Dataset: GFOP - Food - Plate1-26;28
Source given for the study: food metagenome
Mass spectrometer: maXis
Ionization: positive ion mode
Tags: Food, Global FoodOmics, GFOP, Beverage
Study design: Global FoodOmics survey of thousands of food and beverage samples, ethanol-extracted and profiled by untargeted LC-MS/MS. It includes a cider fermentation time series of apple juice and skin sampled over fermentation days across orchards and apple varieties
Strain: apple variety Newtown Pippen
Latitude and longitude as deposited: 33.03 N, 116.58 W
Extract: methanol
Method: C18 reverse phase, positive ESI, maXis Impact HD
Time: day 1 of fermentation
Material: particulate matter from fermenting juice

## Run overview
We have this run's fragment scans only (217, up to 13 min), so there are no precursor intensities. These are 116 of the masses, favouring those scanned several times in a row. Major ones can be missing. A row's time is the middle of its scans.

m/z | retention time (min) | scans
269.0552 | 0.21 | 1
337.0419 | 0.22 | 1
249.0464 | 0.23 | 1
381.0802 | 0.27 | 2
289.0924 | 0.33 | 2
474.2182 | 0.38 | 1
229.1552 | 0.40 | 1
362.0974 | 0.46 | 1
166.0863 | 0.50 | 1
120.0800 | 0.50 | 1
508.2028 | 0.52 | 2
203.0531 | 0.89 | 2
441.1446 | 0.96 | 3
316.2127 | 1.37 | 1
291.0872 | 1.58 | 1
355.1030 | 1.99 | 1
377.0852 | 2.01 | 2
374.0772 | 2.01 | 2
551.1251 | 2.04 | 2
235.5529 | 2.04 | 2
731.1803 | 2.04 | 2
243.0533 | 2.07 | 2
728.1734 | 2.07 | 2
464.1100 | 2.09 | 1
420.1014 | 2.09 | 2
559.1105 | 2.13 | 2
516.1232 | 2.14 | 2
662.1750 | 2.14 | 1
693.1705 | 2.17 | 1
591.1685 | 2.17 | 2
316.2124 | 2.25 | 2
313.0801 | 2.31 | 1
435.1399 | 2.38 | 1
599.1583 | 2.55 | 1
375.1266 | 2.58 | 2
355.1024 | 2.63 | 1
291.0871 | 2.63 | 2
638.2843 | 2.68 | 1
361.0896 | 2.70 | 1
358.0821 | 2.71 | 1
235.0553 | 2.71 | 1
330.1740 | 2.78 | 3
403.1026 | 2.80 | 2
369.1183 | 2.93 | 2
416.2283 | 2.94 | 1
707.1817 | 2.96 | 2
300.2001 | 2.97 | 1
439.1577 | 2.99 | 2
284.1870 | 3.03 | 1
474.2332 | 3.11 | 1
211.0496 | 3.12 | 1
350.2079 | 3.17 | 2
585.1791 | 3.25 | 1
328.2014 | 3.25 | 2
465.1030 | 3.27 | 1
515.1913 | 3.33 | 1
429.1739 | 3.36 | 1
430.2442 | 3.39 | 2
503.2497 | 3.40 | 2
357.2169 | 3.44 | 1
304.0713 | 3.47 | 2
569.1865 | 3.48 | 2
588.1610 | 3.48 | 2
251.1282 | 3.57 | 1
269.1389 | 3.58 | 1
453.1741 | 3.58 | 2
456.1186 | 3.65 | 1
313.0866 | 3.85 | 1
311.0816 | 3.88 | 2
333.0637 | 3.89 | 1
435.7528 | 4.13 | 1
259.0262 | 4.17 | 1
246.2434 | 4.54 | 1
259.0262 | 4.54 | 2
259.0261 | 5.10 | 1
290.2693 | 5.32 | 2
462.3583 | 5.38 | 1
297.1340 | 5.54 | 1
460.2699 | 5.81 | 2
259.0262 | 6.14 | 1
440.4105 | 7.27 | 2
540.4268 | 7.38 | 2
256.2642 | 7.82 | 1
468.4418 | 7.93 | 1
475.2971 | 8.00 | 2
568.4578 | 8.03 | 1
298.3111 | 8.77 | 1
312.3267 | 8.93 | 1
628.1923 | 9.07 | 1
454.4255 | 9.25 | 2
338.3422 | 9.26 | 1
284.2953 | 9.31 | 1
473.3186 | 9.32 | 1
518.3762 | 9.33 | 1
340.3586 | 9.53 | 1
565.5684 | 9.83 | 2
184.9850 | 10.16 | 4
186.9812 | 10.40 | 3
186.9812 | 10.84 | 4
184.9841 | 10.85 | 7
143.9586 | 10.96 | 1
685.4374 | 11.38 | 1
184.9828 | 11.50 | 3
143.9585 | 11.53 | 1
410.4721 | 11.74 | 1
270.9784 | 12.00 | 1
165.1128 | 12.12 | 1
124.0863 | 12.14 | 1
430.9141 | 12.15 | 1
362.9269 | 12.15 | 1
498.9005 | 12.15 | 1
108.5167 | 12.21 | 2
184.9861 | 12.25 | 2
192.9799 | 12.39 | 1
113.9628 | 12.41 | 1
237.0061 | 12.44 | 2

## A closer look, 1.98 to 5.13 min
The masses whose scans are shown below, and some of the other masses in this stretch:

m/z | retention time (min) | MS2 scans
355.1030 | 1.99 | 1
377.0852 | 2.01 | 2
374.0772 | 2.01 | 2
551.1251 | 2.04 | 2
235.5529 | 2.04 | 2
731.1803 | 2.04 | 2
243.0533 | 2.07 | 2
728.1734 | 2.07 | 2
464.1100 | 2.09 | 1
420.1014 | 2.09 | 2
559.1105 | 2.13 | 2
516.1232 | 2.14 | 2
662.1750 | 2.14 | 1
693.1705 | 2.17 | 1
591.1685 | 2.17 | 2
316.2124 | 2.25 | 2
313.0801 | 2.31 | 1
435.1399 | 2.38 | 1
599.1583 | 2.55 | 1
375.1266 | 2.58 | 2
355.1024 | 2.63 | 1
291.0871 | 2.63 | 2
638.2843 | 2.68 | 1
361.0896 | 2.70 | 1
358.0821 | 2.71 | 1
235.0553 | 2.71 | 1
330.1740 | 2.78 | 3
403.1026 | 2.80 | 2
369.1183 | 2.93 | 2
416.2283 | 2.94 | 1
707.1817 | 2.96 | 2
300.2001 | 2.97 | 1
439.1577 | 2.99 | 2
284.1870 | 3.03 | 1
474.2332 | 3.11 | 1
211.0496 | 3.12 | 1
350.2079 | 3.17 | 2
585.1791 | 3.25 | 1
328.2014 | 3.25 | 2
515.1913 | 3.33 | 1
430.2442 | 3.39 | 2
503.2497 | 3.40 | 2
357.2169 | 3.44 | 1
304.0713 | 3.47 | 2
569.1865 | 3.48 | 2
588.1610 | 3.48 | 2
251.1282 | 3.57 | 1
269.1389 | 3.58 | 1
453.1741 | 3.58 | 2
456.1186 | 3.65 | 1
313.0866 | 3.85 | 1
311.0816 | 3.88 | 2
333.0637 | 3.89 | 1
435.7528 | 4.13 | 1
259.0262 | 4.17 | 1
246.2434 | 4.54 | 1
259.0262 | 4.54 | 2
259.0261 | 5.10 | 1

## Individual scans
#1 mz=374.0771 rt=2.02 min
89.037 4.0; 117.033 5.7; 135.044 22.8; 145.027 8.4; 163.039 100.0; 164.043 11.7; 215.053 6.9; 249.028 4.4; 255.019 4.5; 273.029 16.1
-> Formula: undetermined. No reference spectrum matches.

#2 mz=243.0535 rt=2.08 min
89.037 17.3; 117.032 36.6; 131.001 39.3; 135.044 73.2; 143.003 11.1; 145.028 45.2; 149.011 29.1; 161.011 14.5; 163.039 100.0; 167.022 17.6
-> Probably not a sample metabolite as such: calcium adduct ion, CaC7H13N3O4+.

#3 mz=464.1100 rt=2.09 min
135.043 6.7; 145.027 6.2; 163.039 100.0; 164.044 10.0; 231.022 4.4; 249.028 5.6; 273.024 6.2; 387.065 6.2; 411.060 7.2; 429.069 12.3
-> Candidate ion formulas, none certain: C24H22N3O3S2+, score 0.10. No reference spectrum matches.

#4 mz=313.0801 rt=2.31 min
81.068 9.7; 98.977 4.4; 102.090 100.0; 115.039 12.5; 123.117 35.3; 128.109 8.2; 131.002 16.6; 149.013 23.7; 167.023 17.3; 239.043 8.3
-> Reads as metal adduct ion. This scan alone may not settle the call.

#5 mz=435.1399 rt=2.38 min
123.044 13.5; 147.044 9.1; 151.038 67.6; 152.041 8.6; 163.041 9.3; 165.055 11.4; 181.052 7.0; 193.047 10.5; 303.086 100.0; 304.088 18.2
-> By mass alone: 123.044 C7H7O2+. Formula: undetermined. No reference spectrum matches.

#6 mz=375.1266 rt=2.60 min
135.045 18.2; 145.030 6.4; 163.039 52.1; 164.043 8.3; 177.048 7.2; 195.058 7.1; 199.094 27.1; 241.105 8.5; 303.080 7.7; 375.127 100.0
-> Tentative composition C14H24NaO10+.
Peak assignments:
  375.127 = precursor
  199.094 = C8H16NaO4+
  163.039 = C9H7O3+

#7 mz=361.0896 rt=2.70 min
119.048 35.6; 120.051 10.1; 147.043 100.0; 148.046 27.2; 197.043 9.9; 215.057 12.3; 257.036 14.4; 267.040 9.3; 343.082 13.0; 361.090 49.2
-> Tentatively O=C(C=Cc1ccc(O)cc1)OC1CC(O)(C(=O)O)CC(O)C1O or a related isomer (C16H18O8, [M+Na]+). This scan alone may not settle the call.
Structure candidates for C16H18O8 [M+Na]+, most likely first:
  O=C(C=Cc1ccc(O)cc1)OC1CC(O)(C(=O)O)CC(O)C1O 0.36
  4-P-Coumaroylquinic acid, O=C(C=Cc1ccc(O)cc1)OC1C(O)CC(O)(C(=O)O)CC1O 0.10
  O=C(C=Cc1ccc(O)cc1)OC(=O)C1(O)CC(O)C(O)C(O)C1 0.03
  none of these 0.51
Peak assignments:
  361.090 = precursor
  197.043 = C9H9O5+
  147.043 = C9H7O2+
  119.048 = C8H7O+

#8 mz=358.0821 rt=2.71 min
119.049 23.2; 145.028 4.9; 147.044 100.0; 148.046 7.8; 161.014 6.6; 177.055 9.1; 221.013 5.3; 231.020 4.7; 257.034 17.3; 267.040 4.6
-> Formula: undetermined. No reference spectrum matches.

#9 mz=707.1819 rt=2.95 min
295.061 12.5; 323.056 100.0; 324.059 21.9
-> Tentative composition C32H35O18+.
Peak assignments:
  323.056 = C18H11O6+
  295.061 = C17H11O5+

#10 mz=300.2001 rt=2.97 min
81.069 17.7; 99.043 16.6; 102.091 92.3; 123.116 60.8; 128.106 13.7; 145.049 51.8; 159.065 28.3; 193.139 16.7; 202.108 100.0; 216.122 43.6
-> Probably not a sample metabolite as such: magnesium adduct ion, MgC12H31NO4Na+.

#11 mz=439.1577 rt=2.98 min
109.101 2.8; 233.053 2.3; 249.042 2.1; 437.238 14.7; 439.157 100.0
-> Tentative composition C19H28NaO10+. This ion alone may not settle the call.

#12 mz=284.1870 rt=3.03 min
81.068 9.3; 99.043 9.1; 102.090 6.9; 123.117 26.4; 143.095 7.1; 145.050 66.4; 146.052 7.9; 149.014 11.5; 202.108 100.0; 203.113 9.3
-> By mass alone: 123.117 C9H15+. Formula: undetermined. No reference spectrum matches.

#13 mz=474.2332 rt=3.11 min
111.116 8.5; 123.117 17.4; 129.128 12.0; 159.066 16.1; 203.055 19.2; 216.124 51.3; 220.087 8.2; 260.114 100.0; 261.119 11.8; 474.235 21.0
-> Tentative composition C22H36NO10+.
Peak assignments:
  474.235 = precursor
  260.114 = C11H18NO6+
  216.124 = C10H18NO4+
  203.055 = C8H11O6+
  159.066 = C10H9NO+•
  129.128 = C8H17O+
  123.117 = C9H15+
  111.116 = C8H15+

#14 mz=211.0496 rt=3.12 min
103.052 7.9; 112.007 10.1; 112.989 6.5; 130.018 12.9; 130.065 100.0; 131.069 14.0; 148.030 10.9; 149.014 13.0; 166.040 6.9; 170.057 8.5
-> Formula: undetermined. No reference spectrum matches.

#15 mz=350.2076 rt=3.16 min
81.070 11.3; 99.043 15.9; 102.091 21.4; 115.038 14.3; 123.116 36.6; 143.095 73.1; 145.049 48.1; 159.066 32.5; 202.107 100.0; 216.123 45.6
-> C18H28N3O4+; most likely C18H27N3O4 as [M+H]+. No structure assigned. This scan alone may not settle the call.
Peak assignments:
  216.123 = C10H18NO4+
  202.107 = C9H16NO4+
  159.066 = C7H11O4+
  145.049 = C6H9O4+
  123.116 = C9H15+
  115.038 = C5H7O3+
  102.091 = C5H12NO+
  81.070 = C6H9+

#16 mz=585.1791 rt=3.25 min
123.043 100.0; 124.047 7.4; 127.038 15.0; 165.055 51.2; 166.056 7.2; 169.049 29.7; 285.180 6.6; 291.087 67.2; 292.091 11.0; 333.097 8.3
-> Tentatively 3-hydroxyphloretin 2'-O-xylosylglucoside, O=C(CCc1ccc(O)c(O)c1)c1c(O)cc(O)cc1OC1OC(COC2OCC(O)C(O)C2O)C(O)C(O)C1O or a related isomer (C26H32O15, [M+H]+). Likely class: Flavonoids.
Peak assignments:
  333.097 = C17H17O7+
  291.087 = C15H15O6+
  169.049 = C8H9O4+
  165.055 = C9H9O3+
  127.038 = C6H7O3+
  123.043 = C7H7O2+

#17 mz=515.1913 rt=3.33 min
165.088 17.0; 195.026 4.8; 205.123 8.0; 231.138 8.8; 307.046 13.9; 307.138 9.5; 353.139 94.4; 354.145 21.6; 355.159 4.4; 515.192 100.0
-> Tentative composition C22H36NaO10S+.
Peak assignments:
  515.192 = precursor
  307.138 = C13H23O8+
  231.138 = C15H19O2+
  205.123 = C13H17O2+
  165.088 = C8H14NaO2+

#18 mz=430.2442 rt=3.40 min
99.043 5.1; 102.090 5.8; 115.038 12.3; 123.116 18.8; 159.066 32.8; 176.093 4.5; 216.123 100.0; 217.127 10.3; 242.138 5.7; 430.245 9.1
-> [M+H]+ of C21H35NO8, probably COC(=O)CCC(=O)OCCN1C(C)(C)CC(OC(=O)CCC(=O)OC)CC1(C)C.
Structure candidates for C21H35NO8 [M+H]+, most likely first:
  COC(=O)CCC(=O)OCCN1C(C)(C)CC(OC(=O)CCC(=O)OC)CC1(C)C 0.78
  none of these 0.22
Peak assignments:
  430.245 = precursor
  242.138 = C12H20NO4+
  216.123 = C10H18NO4+
  159.066 = C7H11O4+ (piece *CCOC(=O)CCC(=O)OC)
  123.116 = C9H15+
  115.038 = C5H7O3+ (piece *C(=O)CCC(=O)OC)
  102.090 = C5H12NO+
  99.043 = C5H7O2+

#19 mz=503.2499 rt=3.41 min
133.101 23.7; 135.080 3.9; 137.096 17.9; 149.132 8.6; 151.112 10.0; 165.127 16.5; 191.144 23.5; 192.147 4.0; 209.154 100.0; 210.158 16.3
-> Tentatively CC1=C(C=CC(C)OC2OC(COC3OCC(O)C(O)C3O)C(O)C(O)C2O)C(C)(C)CC(=O)C1 or a related isomer (C24H38O11, [M+H]+).
Structure candidates for C24H38O11 [M+H]+, most likely first:
  CC1=C(C=CC(C)OC2OC(COC3OCC(O)C(O)C3O)C(O)C(O)C2O)C(C)(C)CC(=O)C1 0.25
  CC1=CC(=O)CC(C)(C)C1C=CC(C)OC1OC(COC2OC(CO)C(O)C2O)C(O)C(O)C1O 0.07
  CC1=C(C=CC(C)OC2OC(CO)C(O)C(O)C2OC2OCC(O)(CO)C2O)C(C)(C)CC(=O)C1 0.05
  3-Oxo-alpha-ionol 9-[apiosyl-(1->6)-glucoside], CC1=CC(=O)CC(C)(C)C1C=CC(C)OC1OC(COC2OCC(O)(CO)C2O)C(O)C(O)C1O 0.03
  none of these 0.60
Peak assignments:
  209.154 = C13H21O2+
  191.144 = C13H19O+
  165.127 = C11H17O+
  149.132 = C11H17+
  137.096 = C9H13O+
  133.101 = C10H13+

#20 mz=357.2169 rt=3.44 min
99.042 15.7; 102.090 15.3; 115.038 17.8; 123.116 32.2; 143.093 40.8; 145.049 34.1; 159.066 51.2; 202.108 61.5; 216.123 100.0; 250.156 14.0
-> Probably not a sample metabolite as such: magnesium adduct ion, MgC17H34N2O2Cl+.

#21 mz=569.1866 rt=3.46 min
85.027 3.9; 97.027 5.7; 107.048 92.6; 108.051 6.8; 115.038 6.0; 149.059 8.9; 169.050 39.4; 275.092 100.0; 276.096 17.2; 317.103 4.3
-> C26H33O14+; most likely C26H32O14 as [M+H]+. No structure assigned. Likely class: Flavonoids.
Peak assignments:
  317.103 = C17H17O6+
  275.092 = C15H15O5+
  169.050 = C8H9O4+
  149.059 = C9H9O2+
  115.038 = C5H7O3+
  107.048 = C7H7O+
  97.027 = C5H5O2+

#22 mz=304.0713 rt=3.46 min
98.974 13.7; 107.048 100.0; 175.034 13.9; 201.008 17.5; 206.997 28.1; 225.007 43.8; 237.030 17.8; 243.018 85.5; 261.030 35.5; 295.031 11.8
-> Probably not a sample metabolite as such: calcium adduct ion, CaC10H18NO7+.

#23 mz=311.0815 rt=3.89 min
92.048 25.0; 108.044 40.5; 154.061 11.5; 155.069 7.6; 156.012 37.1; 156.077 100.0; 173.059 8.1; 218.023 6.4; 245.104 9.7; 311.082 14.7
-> [M+H]+ of C12H14N4O4S, probably Sulfadimethoxine, COc1cc(NS(=O)(=O)c2ccc(N)cc2)nc(OC)n1. Likely class: Benzene and substituted derivatives.
Structure candidates for C12H14N4O4S [M+H]+, most likely first:
  Sulfadimethoxine, COc1cc(NS(=O)(=O)c2ccc(N)cc2)nc(OC)n1 0.79
  sulphamoprine, COc1cc(OC)nc(NS(=O)(=O)c2ccc(N)cc2)n1 0.09
  Sulfadoxine, COc1ncnc(NS(=O)(=O)c2ccc(N)cc2)c1OC 0.05
  none of these 0.07
Peak assignments:
  311.082 = precursor
  218.023 = C6H8N3O4S+ (piece *S(=O)(=O)Nc1cc(OC)nc(OC)n1)
  156.077 = C6H10N3O2+ (piece *Nc1cc(OC)nc(OC)n1)
  156.012 = C6H6NO2S+ (piece *S(=O)(=O)c1ccc(N)cc1)
  154.061 = C6H8N3O2+ (piece *Nc1cc(OC)nc(OC)n1)
  108.044 = C6H6NO+
  92.048 = C6H6N+ (piece *c1ccc(N)cc1)

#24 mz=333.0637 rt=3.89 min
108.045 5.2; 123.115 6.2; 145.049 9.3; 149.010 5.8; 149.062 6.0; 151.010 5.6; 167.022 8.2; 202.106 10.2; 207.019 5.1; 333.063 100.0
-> Elutes with scan 23, and the two masses fit one molecule, C12H14N4O4S, as [M+H]+ there and [M+Na]+ here. That would make the ion C12H14N4NaO4S+.
Peak assignments:
  333.063 = precursor
  207.019 = C7H8N2NaO2S+
  108.045 = C6H6NO+

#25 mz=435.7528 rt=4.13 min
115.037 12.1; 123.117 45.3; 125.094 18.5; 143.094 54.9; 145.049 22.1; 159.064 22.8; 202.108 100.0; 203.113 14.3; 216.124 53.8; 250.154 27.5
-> By mass alone: 123.117 C9H15+. Formula: undetermined. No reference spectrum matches.

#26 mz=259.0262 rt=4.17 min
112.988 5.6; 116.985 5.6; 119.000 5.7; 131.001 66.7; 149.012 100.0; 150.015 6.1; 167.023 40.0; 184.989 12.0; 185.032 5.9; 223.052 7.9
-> Reads as metal adduct ion.

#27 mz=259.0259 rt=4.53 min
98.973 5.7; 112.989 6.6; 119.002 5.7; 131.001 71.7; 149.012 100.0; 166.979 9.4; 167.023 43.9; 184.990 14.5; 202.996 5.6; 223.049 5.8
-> Reads as metal adduct ion.

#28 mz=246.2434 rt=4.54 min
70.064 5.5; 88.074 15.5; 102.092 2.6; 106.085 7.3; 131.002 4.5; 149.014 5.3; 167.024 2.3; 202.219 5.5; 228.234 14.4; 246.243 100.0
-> The ion is C14H32NO2+. This scan alone may not settle the call.

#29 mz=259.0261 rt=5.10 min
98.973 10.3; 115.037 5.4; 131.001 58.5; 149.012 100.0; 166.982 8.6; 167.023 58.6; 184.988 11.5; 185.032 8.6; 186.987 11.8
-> Reads as metal adduct ion.

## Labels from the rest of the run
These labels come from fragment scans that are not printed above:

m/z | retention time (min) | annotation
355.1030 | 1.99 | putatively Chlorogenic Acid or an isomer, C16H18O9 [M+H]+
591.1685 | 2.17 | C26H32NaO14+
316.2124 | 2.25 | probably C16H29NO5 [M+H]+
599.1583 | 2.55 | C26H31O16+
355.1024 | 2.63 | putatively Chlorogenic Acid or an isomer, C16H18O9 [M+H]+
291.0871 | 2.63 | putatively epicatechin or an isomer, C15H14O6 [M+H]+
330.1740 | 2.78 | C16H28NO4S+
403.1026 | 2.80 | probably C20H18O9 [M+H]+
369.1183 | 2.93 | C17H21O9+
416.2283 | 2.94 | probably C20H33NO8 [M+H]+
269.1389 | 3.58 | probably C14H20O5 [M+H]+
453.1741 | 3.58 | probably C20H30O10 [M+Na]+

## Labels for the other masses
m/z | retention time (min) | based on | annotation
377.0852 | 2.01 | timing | probably [M+Na]+ of the molecule that gives 355.1030 (putatively Chlorogenic Acid or an isomer)
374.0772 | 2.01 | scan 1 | unlabelled
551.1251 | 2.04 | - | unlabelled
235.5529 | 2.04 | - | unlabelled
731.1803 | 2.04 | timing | probably [2M+Na]+ of the molecule that gives 355.1030 (putatively Chlorogenic Acid or an isomer)
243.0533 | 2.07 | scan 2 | probably a calcium adduct ion
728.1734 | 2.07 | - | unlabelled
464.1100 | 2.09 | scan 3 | unlabelled
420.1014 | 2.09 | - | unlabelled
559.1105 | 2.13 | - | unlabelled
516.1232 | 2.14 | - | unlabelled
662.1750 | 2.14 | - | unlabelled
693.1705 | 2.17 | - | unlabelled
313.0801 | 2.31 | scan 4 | probably a metal adduct ion
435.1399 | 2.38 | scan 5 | unlabelled
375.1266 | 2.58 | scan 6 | tentatively C14H24NaO10+
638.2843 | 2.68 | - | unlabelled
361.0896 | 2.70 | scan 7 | tentatively O=C(C=Cc1ccc(O)cc1)OC1CC(O)(C(=O)O)CC(O)C1O or an isomer, C16H18O8 [M+Na]+
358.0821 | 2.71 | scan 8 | unlabelled
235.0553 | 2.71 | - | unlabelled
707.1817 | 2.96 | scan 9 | tentatively C32H35O18+
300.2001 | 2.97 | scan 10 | probably a magnesium adduct ion
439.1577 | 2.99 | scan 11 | tentatively C19H28NaO10+
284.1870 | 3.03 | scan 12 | unlabelled
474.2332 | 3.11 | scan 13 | tentatively C22H36NO10+
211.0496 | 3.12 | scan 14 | unlabelled
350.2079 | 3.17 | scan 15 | probably C18H27N3O4 [M+H]+
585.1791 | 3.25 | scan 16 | tentatively 3-hydroxyphloretin 2'-O-xylosylglucoside or an isomer, C26H32O15 [M+H]+
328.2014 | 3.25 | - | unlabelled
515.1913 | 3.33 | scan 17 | tentatively C22H36NaO10S+
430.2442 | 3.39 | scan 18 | likely COC(=O)CCC(=O)OCCN1C(C)(C)CC(OC(=O)CCC(=O)OC)CC1(C)C, C21H35NO8 [M+H]+, usually a lab contaminant
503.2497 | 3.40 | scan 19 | tentatively CC1=C(C=CC(C)OC2OC(COC3OCC(O)C(O)C3O)C(O)C(O)C2O)C(C)(C)CC(=O)C1 or an isomer, C24H38O11 [M+H]+
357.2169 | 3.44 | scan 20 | probably a magnesium adduct ion
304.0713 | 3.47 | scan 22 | probably a calcium adduct ion
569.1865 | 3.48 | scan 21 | probably C26H32O14 [M+H]+
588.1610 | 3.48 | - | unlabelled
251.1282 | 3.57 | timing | probably [M+H-H2O]+ of the molecule that gives 269.1389 (C14H20O5)
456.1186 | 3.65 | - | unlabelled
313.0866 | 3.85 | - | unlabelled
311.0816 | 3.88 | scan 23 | likely Sulfadimethoxine, C12H14N4O4S [M+H]+, often an added standard
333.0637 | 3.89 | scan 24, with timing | probably [M+Na]+ of the molecule that gives 311.0816 (likely Sulfadimethoxine), often an added standard
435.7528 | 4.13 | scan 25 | unlabelled
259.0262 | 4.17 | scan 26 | probably a metal adduct ion
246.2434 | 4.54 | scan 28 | probably C14H32NO2+
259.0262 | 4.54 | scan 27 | probably a metal adduct ion
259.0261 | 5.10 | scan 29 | probably a metal adduct ion

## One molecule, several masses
- At 1.99 min, 3 masses probably come from one molecule, putatively Chlorogenic Acid or an isomer (C16H18O9): 355.1030 [M+H]+, 377.0852 [M+Na]+ and 731.1803 [2M+Na]+.
- At 3.58 min, 2 masses probably come from one molecule, C14H20O5: 269.1389 [M+H]+ and 251.1282 [M+H-H2O]+.
- At 3.88 min, 2 masses probably come from one molecule, likely Sulfadimethoxine (C12H14N4O4S), often an added standard: 311.0816 [M+H]+ and 333.0637 [M+Na]+.